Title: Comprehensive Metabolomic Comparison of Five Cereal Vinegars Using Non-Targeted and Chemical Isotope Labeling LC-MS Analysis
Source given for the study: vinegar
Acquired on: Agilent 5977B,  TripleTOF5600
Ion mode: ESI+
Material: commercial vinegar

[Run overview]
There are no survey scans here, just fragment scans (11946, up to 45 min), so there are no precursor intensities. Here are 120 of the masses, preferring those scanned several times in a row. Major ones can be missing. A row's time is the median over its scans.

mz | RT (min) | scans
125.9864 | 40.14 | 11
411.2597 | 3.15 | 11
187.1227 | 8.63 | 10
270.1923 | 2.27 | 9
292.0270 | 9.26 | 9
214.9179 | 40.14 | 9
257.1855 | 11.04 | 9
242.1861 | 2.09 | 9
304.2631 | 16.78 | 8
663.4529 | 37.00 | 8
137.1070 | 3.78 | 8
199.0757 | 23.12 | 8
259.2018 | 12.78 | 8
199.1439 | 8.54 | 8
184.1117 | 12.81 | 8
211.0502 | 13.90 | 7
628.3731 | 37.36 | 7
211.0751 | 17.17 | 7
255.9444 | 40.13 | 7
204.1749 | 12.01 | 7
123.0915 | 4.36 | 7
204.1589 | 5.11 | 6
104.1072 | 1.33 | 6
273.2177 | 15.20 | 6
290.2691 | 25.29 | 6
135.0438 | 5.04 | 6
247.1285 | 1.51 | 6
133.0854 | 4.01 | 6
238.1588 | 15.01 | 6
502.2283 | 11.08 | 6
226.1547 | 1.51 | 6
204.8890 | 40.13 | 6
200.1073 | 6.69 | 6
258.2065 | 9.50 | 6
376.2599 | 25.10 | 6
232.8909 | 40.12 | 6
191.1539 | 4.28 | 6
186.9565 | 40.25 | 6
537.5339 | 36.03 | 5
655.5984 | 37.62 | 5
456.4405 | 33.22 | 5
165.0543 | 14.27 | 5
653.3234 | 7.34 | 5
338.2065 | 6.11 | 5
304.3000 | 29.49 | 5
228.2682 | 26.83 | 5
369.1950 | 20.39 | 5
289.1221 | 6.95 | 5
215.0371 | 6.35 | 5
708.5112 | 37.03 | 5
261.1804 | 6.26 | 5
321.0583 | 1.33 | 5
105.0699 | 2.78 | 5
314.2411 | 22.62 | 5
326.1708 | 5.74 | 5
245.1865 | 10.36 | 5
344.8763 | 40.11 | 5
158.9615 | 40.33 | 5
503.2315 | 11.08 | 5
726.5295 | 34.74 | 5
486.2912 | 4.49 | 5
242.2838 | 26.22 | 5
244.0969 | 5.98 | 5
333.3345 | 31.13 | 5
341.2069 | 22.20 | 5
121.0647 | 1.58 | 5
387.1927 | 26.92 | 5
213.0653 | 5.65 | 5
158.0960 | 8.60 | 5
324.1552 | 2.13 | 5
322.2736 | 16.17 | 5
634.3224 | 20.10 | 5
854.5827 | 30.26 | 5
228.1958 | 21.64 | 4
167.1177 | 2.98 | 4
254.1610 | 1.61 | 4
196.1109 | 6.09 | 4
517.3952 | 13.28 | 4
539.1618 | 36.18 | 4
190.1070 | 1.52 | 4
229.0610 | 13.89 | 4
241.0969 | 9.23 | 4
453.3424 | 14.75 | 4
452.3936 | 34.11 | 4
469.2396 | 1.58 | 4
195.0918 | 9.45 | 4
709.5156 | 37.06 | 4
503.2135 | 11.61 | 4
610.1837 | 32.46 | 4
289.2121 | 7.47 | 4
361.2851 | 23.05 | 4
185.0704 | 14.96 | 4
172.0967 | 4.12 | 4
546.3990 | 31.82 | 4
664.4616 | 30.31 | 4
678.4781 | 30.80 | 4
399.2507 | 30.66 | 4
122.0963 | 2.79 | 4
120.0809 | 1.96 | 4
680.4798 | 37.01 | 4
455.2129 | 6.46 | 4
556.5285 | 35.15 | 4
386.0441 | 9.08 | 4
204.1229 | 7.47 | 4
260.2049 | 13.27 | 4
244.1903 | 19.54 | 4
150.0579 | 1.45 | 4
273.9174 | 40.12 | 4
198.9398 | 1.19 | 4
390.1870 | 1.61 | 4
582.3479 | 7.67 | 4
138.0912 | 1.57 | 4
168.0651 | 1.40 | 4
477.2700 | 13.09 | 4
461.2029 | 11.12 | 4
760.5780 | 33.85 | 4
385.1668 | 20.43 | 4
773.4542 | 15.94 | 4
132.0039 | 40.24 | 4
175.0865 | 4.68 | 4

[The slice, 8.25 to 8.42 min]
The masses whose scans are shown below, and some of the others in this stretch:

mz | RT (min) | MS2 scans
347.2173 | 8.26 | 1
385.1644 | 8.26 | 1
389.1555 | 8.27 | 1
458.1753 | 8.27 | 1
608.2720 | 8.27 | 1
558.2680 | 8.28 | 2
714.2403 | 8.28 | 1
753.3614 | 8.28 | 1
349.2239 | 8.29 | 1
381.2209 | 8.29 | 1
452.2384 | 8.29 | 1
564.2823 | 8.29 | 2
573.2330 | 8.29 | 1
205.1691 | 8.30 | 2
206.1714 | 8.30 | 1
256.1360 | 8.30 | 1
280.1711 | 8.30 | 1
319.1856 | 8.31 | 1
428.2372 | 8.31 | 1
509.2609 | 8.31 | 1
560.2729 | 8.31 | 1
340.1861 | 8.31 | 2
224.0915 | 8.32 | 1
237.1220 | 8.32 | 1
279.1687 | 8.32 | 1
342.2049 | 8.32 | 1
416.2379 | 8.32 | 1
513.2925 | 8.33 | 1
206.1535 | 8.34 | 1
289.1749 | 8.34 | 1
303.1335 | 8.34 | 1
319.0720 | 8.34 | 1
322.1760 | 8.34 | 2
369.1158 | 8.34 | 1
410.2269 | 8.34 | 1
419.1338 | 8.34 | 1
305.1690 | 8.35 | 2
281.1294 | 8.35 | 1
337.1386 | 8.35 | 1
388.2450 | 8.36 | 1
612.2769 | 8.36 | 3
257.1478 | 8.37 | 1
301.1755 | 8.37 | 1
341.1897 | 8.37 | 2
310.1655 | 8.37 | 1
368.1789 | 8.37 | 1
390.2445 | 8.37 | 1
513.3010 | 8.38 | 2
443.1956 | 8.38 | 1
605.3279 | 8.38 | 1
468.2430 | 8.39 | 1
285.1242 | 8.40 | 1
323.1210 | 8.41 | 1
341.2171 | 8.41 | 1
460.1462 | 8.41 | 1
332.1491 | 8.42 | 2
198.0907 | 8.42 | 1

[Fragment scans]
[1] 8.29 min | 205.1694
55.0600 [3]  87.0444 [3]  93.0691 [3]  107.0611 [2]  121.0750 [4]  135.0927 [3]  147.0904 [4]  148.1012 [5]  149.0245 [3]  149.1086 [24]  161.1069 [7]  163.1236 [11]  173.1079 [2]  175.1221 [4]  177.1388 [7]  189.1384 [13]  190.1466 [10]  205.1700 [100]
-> Ion formula probably C13H21N2+. The call may need more than this one scan. Confidence 0.82.
Assigned peaks: 93.0691: C7H9+; 107.0611: C6H7N2+; 135.0927: C8H11N2+; 149.1086: C9H13N2+; 161.1069: C10H13N2+; 163.1236: C10H15N2+; 177.1388: C11H17N2+; 189.1384: C12H17N2+; 190.1466: C12H18N2+•; 205.1700: C13H21N2+ precursor

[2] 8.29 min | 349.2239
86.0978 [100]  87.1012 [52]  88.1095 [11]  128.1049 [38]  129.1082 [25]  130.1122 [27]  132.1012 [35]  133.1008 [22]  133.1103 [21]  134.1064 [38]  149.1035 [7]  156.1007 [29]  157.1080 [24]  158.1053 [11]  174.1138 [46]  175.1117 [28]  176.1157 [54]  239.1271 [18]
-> Ion formula probably C16H31N2O6+. The selected precursor is its M+2 isotope peak. Confidence 0.84.

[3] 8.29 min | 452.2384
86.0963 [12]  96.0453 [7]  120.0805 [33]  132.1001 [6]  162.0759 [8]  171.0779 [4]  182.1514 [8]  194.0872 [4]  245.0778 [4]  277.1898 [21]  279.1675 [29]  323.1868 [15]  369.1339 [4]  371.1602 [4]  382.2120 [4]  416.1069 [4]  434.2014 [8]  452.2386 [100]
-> Ion formula probably C22H34N3O7+. Confidence 0.59.
Assigned peaks: 86.0963: C5H12N+; 96.0453: C5H6NO+; 120.0805: C8H10N+; 162.0759: C6H12NO4+; 171.0779: C7H11N2O3+; 245.0778: C9H13N2O6+; 323.1868: C18H27O5+; 371.1602: C20H23N2O5+; 452.2386: C22H34N3O7+ precursor
Chance of each structure for C22H33N3O7 [M+H]+: 9% COCCOCCOC(=O)NC(CC(C)C)C(=O)NC(Cc1ccccc1)C(=O)C(N)=O; 8% CCC(C)C(NC(=O)C(Cc1ccccc1)NC(=O)C(NC(=O)C(C)O)C(C)O)C(=O)O (in silico); 83% other

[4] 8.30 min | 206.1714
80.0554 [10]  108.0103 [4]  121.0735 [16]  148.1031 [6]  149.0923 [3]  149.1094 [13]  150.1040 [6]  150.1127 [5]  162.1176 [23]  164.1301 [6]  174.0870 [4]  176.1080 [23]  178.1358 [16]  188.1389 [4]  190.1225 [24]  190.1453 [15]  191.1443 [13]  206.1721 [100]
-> No annotation.

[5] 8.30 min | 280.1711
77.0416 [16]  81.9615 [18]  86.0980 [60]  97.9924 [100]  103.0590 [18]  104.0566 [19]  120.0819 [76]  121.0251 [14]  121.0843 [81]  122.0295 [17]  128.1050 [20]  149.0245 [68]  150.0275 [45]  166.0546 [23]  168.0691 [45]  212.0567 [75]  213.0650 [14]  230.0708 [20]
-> Small ions: 120.0819 C8H10N+.

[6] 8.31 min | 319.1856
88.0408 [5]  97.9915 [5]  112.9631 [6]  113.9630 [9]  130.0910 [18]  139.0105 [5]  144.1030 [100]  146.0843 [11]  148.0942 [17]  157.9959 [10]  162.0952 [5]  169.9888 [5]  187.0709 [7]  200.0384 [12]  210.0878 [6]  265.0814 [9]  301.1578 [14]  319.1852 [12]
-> Ion formula probably C14H27N2O6+. Another ion of the same compound would help confirm this. Confidence 0.72.
Assigned peaks: 144.1030: C7H14NO2+; 146.0843: C9H10N2+•; 187.0709: C7H11N2O4+; 319.1852: C14H27N2O6+ precursor

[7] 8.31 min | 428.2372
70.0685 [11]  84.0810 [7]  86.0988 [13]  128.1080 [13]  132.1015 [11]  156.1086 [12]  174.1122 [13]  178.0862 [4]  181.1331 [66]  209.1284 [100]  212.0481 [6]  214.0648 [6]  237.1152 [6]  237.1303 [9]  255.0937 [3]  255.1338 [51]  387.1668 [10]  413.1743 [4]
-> Small ions: 128.1080 C7H14NO+, 84.0810 C5H10N+.

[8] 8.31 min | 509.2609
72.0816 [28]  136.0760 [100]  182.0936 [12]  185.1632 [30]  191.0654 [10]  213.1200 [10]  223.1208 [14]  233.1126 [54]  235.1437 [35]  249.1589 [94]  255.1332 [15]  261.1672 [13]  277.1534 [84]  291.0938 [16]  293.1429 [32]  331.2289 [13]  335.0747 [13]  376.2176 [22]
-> Ion formula probably C24H37N4O8+. Confidence 0.55.
Assigned peaks: 72.0816: C4H10N+; 136.0760: C8H10NO+; 182.0936: C8H12N3O2+; 191.0654: C6H11N2O5+; 213.1200: C5H17N4O5+; 233.1126: C9H17N2O5+; 235.1437: C13H19N2O2+; 249.1589: C14H21N2O2+; 255.1332: C12H19N2O4+; 291.0938: C9H15N4O7+; 331.2289: C21H31O3+
Chance of each structure for C24H36N4O8 [M+H]+: 37% CC(C)CC(NC(=O)C(N)Cc1ccc(O)cc1)C(=O)NC(CC(=O)O)C(=O)NC(C(=O)O)C(C)C; 63% other

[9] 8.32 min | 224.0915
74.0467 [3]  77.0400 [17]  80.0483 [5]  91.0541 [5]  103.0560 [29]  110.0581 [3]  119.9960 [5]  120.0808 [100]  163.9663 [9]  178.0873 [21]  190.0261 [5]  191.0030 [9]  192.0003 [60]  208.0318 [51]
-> Neutral losses: CH2O2 to 178.0873. Small ions: 120.0808 C8H10N+.

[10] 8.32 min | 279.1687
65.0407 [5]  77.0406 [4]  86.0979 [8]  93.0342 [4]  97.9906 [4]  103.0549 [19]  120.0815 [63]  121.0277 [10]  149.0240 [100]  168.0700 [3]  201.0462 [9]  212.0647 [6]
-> C15H23N2O3+; most likely C15H22N2O3 as [M+H]+. No structure assigned. Confidence 0.99.
Assigned peaks: 93.0342: C6H5O+; 103.0549: C8H7+; 120.0815: C8H10N+; 121.0277: C7H5O2+; 149.0240: C8H5O3+
Chance of each structure for C15H22N2O3 [M+H]+: 5% H-Leu-Phe-OH, CC(C)CC(N)C(=O)NC(Cc1ccccc1)C(=O)O; 5% H-Phe-Leu-OH, CC(C)CC(NC(=O)C(N)Cc1ccccc1)C(=O)O; 90% other

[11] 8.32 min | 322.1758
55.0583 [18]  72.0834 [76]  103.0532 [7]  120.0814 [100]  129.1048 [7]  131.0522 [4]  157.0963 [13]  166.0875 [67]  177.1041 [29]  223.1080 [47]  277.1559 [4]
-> The ion is C16H24N3O4+. Another ion of the same compound would help confirm this. Confidence 0.95.
Assigned peaks: 120.0814: C8H10N+; 166.0875: C9H12NO2+; 223.1080: C11H15N2O3+; 277.1559: C15H21N2O3+

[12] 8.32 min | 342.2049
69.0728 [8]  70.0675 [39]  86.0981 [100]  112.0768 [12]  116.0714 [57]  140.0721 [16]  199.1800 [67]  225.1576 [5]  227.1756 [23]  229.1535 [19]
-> Small ions: 116.0714 C5H10NO2+, 112.0768 C6H10NO+.

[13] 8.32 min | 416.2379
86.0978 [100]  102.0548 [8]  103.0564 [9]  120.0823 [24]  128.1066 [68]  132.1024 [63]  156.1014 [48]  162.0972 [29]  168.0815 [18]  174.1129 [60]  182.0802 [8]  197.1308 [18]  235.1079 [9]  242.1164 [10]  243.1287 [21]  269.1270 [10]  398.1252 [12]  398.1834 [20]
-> Small ions: 102.0548 C4H8NO2+, 86.0978 C5H12N+.

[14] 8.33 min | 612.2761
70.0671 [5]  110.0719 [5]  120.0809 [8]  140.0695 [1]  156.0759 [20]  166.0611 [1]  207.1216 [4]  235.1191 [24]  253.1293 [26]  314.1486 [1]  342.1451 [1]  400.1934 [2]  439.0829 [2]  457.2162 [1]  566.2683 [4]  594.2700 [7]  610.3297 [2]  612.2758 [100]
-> C29H38N7O8+; most likely C29H37N7O8 as [M+H]+. No structure assigned. Confidence 0.99.
Assigned peaks: 110.0719: C5H8N3+; 120.0809: C8H10N+; 166.0611: C7H8N3O2+; 594.2700: C29H36N7O7+; 612.2758: C29H38N7O8+ precursor

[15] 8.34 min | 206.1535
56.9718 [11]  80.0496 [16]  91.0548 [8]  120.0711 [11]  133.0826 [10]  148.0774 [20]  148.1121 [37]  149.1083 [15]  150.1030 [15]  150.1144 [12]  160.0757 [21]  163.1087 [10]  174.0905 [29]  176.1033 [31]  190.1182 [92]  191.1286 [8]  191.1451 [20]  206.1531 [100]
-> Ion formula probably C13H20NO+. Some main peaks are unassigned, so the spectrum may be mixed.

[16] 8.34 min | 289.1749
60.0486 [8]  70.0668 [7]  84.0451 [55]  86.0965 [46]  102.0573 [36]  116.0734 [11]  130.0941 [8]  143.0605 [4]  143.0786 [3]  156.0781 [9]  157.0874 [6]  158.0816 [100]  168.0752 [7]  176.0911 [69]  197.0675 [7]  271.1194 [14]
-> C13H25N2O5+; most likely C13H24N2O5 as [M+H]+. No structure assigned. Confidence 0.97.
Assigned peaks: 84.0451: C4H6NO+; 86.0965: C5H12N+; 143.0605: C9H7N2+; 157.0874: C8H13O3+; 158.0816: C7H12NO3+; 176.0911: C7H14NO4+
Chance of each structure for C13H24N2O5 [M+H]+: 13% CCOC(=O)C(CCC(=O)O)NC(=O)C(N)C(C)CC (in silico); 87% other

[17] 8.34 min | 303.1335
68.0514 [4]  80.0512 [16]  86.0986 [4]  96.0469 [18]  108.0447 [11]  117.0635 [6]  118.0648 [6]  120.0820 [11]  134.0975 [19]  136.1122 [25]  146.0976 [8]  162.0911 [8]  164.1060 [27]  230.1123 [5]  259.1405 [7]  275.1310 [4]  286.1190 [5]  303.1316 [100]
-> Small ions: 146.0976 C10H12N+, 136.1122 C9H14N+, 134.0975 C9H12N+, 120.0820 C8H10N+.

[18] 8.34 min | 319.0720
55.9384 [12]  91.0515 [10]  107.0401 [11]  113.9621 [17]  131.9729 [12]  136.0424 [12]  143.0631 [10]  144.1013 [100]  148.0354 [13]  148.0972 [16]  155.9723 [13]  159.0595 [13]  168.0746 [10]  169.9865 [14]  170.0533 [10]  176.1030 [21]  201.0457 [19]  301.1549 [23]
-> Small ions: 148.0972 C6H14NO3+.

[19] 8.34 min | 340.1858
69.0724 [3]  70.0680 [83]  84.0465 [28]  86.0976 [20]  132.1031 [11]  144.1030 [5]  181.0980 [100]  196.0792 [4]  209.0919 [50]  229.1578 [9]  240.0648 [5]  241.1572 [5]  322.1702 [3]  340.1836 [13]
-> Tentatively CCC(C)C(NC(=O)C1CCC(=O)N1)C(=O)N1CCCC1C(=O)O or a related isomer (C16H25N3O5, [M+H]+). Confidence 0.50.
Assigned peaks: 86.0976: C5H12N+; 132.1031: C6H14NO2+; 144.1030: C7H14NO2+; 181.0980: C9H13N2O2+; 209.0919: C10H13N2O3+; 340.1836: C16H26N3O5+ precursor
Chance of each structure for C16H25N3O5 [M+H]+: 6% CCC(C)C(NC(=O)C1CCC(=O)N1)C(=O)N1CCCC1C(=O)O; 3% CC(C)CC(NC(=O)C1CCCN1C(=O)C1CCC(=O)N1)C(=O)O (in silico); 3% CCC(C)C(NC(=O)C1CCCN1C(=O)C1CCC(=O)N1)C(=O)O (in silico); 88% other

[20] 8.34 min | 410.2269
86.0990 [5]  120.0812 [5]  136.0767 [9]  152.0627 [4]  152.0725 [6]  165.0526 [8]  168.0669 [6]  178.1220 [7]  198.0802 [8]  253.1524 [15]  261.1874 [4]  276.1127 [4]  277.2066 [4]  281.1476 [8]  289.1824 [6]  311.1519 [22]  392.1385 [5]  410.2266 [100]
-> C18H33N3NaO6+; most likely C18H33N3O6 as [M+Na]+. No structure assigned. Another ion of the same compound would help confirm this. Confidence 0.85.
Assigned peaks: 120.0812: C8H10N+; 136.0767: C8H10NO+; 152.0627: C12H8+•; 165.0526: C7H10NaO3+; 168.0669: C8H10NO3+; 198.0802: C12H10N2O+•; 253.1524: C11H22N2NaO3+; 261.1874: C17H25O2+; 281.1476: C12H22N2NaO4+; 311.1519: C16H23O6+; 410.2266: C18H33N3NaO6+ precursor

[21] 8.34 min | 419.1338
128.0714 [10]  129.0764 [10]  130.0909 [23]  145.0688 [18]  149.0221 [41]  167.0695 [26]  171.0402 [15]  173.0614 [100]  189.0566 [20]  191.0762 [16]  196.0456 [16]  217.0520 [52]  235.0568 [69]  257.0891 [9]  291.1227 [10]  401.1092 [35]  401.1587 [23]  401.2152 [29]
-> Ion formula probably C21H23O9+.

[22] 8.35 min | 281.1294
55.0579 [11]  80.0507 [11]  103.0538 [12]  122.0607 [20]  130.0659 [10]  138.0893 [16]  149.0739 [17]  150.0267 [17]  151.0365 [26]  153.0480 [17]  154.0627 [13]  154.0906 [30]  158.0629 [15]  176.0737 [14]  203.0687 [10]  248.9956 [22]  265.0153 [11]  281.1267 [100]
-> Small ions: 130.0659 C9H8N+, 80.0507 C5H6N+.

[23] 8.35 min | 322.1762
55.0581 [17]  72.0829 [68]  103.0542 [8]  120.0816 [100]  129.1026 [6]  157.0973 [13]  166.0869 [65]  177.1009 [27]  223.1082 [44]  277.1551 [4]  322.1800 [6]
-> Likely Val-Gly-Phe, CC(C)C(N)C(=O)NCC(=O)NC(Cc1ccccc1)C(=O)O or a close isomer (C16H23N3O4, [M+H]+). Confidence 0.71. Class: Polypeptides.
Assigned peaks: 103.0542: C8H7+; 120.0816: C8H10N+; 129.1026: C6H13N2O+; 157.0973: C7H13N2O2+; 166.0869: C9H12NO2+; 223.1082: C11H15N2O3+; 277.1551: C15H21N2O3+; 322.1800: C16H24N3O4+ precursor

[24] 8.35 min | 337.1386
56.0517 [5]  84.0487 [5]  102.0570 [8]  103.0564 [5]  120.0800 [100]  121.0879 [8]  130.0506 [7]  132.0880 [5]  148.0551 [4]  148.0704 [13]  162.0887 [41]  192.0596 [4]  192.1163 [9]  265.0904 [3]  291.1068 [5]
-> Ion formula probably C16H21N2O6+. Confidence 0.55. Class: Carboxylic acids and derivatives.
Assigned peaks: 120.0800: C8H10N+; 130.0506: C5H8NO3+
Chance of each structure for C16H20N2O6 [M+H]+: 46% CC(=O)NC(Cc1ccccc1)C(=O)NC(CCC(=O)O)C(=O)O; 54% other

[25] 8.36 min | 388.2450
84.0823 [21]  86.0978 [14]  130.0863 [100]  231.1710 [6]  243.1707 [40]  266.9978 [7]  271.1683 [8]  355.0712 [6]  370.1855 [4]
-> C18H34N3O6+; most likely C18H33N3O6 as [M+H]+. No structure assigned. Confidence 0.92.
Assigned peaks: 86.0978: C5H12N+; 130.0863: C6H12NO2+; 231.1710: C11H23N2O3+; 243.1707: C12H23N2O3+

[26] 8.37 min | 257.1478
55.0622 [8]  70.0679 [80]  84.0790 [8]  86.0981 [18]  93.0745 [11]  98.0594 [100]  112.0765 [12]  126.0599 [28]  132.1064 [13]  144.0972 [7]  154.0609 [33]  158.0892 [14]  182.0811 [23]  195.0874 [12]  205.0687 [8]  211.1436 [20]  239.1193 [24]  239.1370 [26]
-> Ion formula probably C10H22N2NaO4+. The call may need more than this one scan.

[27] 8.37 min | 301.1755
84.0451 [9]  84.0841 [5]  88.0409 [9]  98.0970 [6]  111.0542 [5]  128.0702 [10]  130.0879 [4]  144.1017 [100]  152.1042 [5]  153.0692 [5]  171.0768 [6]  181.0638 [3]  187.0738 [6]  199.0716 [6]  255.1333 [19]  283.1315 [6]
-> Ion formula probably C14H25N2O5+. Confidence 0.80.
Assigned peaks: 84.0451: C4H6NO+; 98.0970: C6H12N+; 128.0702: C6H10NO2+; 144.1017: C7H14NO2+; 153.0692: C12H9+; 171.0768: C7H11N2O3+; 199.0716: C8H11N2O4+; 255.1333: C12H19N2O4+

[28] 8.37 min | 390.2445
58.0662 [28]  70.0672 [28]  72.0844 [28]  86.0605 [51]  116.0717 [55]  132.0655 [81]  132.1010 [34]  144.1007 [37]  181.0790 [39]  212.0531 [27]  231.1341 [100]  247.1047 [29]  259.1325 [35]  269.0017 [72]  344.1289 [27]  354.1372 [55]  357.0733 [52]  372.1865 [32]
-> Small ions: 132.0655 C5H10NO3+, 116.0717 C5H10NO2+, 86.0605 C4H8NO+, 58.0662 C3H8N+.

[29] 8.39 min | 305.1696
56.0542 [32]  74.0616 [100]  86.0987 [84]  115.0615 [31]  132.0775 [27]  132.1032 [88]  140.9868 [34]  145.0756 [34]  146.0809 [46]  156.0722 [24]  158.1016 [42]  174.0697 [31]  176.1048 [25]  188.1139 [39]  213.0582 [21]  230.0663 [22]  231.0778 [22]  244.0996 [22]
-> Small ions: 146.0809 C6H12NO3+, 132.1032 C6H14NO2+.

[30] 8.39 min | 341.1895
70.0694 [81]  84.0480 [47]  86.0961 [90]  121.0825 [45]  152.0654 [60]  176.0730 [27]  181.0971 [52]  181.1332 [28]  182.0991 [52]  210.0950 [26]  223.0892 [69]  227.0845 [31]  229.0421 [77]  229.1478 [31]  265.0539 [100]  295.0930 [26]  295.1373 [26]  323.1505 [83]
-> Ion formula probably C16H26N3O5+. The selected precursor is its M+1 isotope peak.

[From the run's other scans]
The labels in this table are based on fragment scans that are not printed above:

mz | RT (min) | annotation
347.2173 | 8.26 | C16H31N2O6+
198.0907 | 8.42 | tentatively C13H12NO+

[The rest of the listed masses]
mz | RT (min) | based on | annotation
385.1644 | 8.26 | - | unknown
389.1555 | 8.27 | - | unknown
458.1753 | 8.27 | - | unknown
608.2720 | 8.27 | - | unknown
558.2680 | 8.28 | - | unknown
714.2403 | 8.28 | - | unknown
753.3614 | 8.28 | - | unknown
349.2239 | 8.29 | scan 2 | perhaps an isotope peak of C16H31N2O6+
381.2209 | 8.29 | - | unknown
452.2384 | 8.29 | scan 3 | tentatively C22H34N3O7+
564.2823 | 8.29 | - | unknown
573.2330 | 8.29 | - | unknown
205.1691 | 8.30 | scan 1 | tentatively C13H21N2+
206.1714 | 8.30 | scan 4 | unknown
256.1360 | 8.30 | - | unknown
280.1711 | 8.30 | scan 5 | unknown
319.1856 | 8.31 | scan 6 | tentatively C14H27N2O6+
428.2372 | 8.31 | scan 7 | unknown
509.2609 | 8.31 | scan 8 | tentatively C24H37N4O8+
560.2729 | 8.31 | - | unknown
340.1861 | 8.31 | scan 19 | tentatively CCC(C)C(NC(=O)C1CCC(=O)N1)C(=O)N1CCCC1C(=O)O or an isomer, C16H25N3O5 [M+H]+
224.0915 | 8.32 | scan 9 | unknown
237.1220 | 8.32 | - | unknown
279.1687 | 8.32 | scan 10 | probably C15H22N2O3 [M+H]+
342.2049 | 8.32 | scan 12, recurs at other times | unknown (perhaps background, or a peak's tail)
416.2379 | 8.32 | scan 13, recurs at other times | unknown (perhaps background, or a peak's tail)
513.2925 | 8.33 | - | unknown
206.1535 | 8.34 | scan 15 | tentatively C13H20NO+ (the spectrum may be mixed)
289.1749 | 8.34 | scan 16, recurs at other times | probably C13H24N2O5 [M+H]+ (perhaps background, or a peak's tail)
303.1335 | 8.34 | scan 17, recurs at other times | unknown (perhaps background, or a peak's tail)
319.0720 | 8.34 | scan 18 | unknown
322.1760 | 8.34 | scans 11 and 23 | likely Val-Gly-Phe or an isomer, C16H23N3O4 [M+H]+
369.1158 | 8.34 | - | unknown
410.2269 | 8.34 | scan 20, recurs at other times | probably C18H33N3O6 [M+Na]+ (perhaps background, or a peak's tail)
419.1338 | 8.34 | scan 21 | tentatively C21H23O9+
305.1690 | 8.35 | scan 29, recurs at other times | unknown (perhaps background, or a peak's tail)
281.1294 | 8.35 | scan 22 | unknown
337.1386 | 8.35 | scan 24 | tentatively C16H21N2O6+
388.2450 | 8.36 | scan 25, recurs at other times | probably C18H33N3O6 [M+H]+ (perhaps background, or a peak's tail)
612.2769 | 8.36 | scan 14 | probably C29H37N7O8 [M+H]+
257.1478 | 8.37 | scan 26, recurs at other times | tentatively C10H22N2NaO4+ (perhaps background, or a peak's tail)
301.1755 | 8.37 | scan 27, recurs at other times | tentatively C14H25N2O5+ (perhaps background, or a peak's tail)
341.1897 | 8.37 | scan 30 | perhaps an isotope peak of C16H26N3O5+
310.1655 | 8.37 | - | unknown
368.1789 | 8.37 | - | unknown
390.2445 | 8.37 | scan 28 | unknown
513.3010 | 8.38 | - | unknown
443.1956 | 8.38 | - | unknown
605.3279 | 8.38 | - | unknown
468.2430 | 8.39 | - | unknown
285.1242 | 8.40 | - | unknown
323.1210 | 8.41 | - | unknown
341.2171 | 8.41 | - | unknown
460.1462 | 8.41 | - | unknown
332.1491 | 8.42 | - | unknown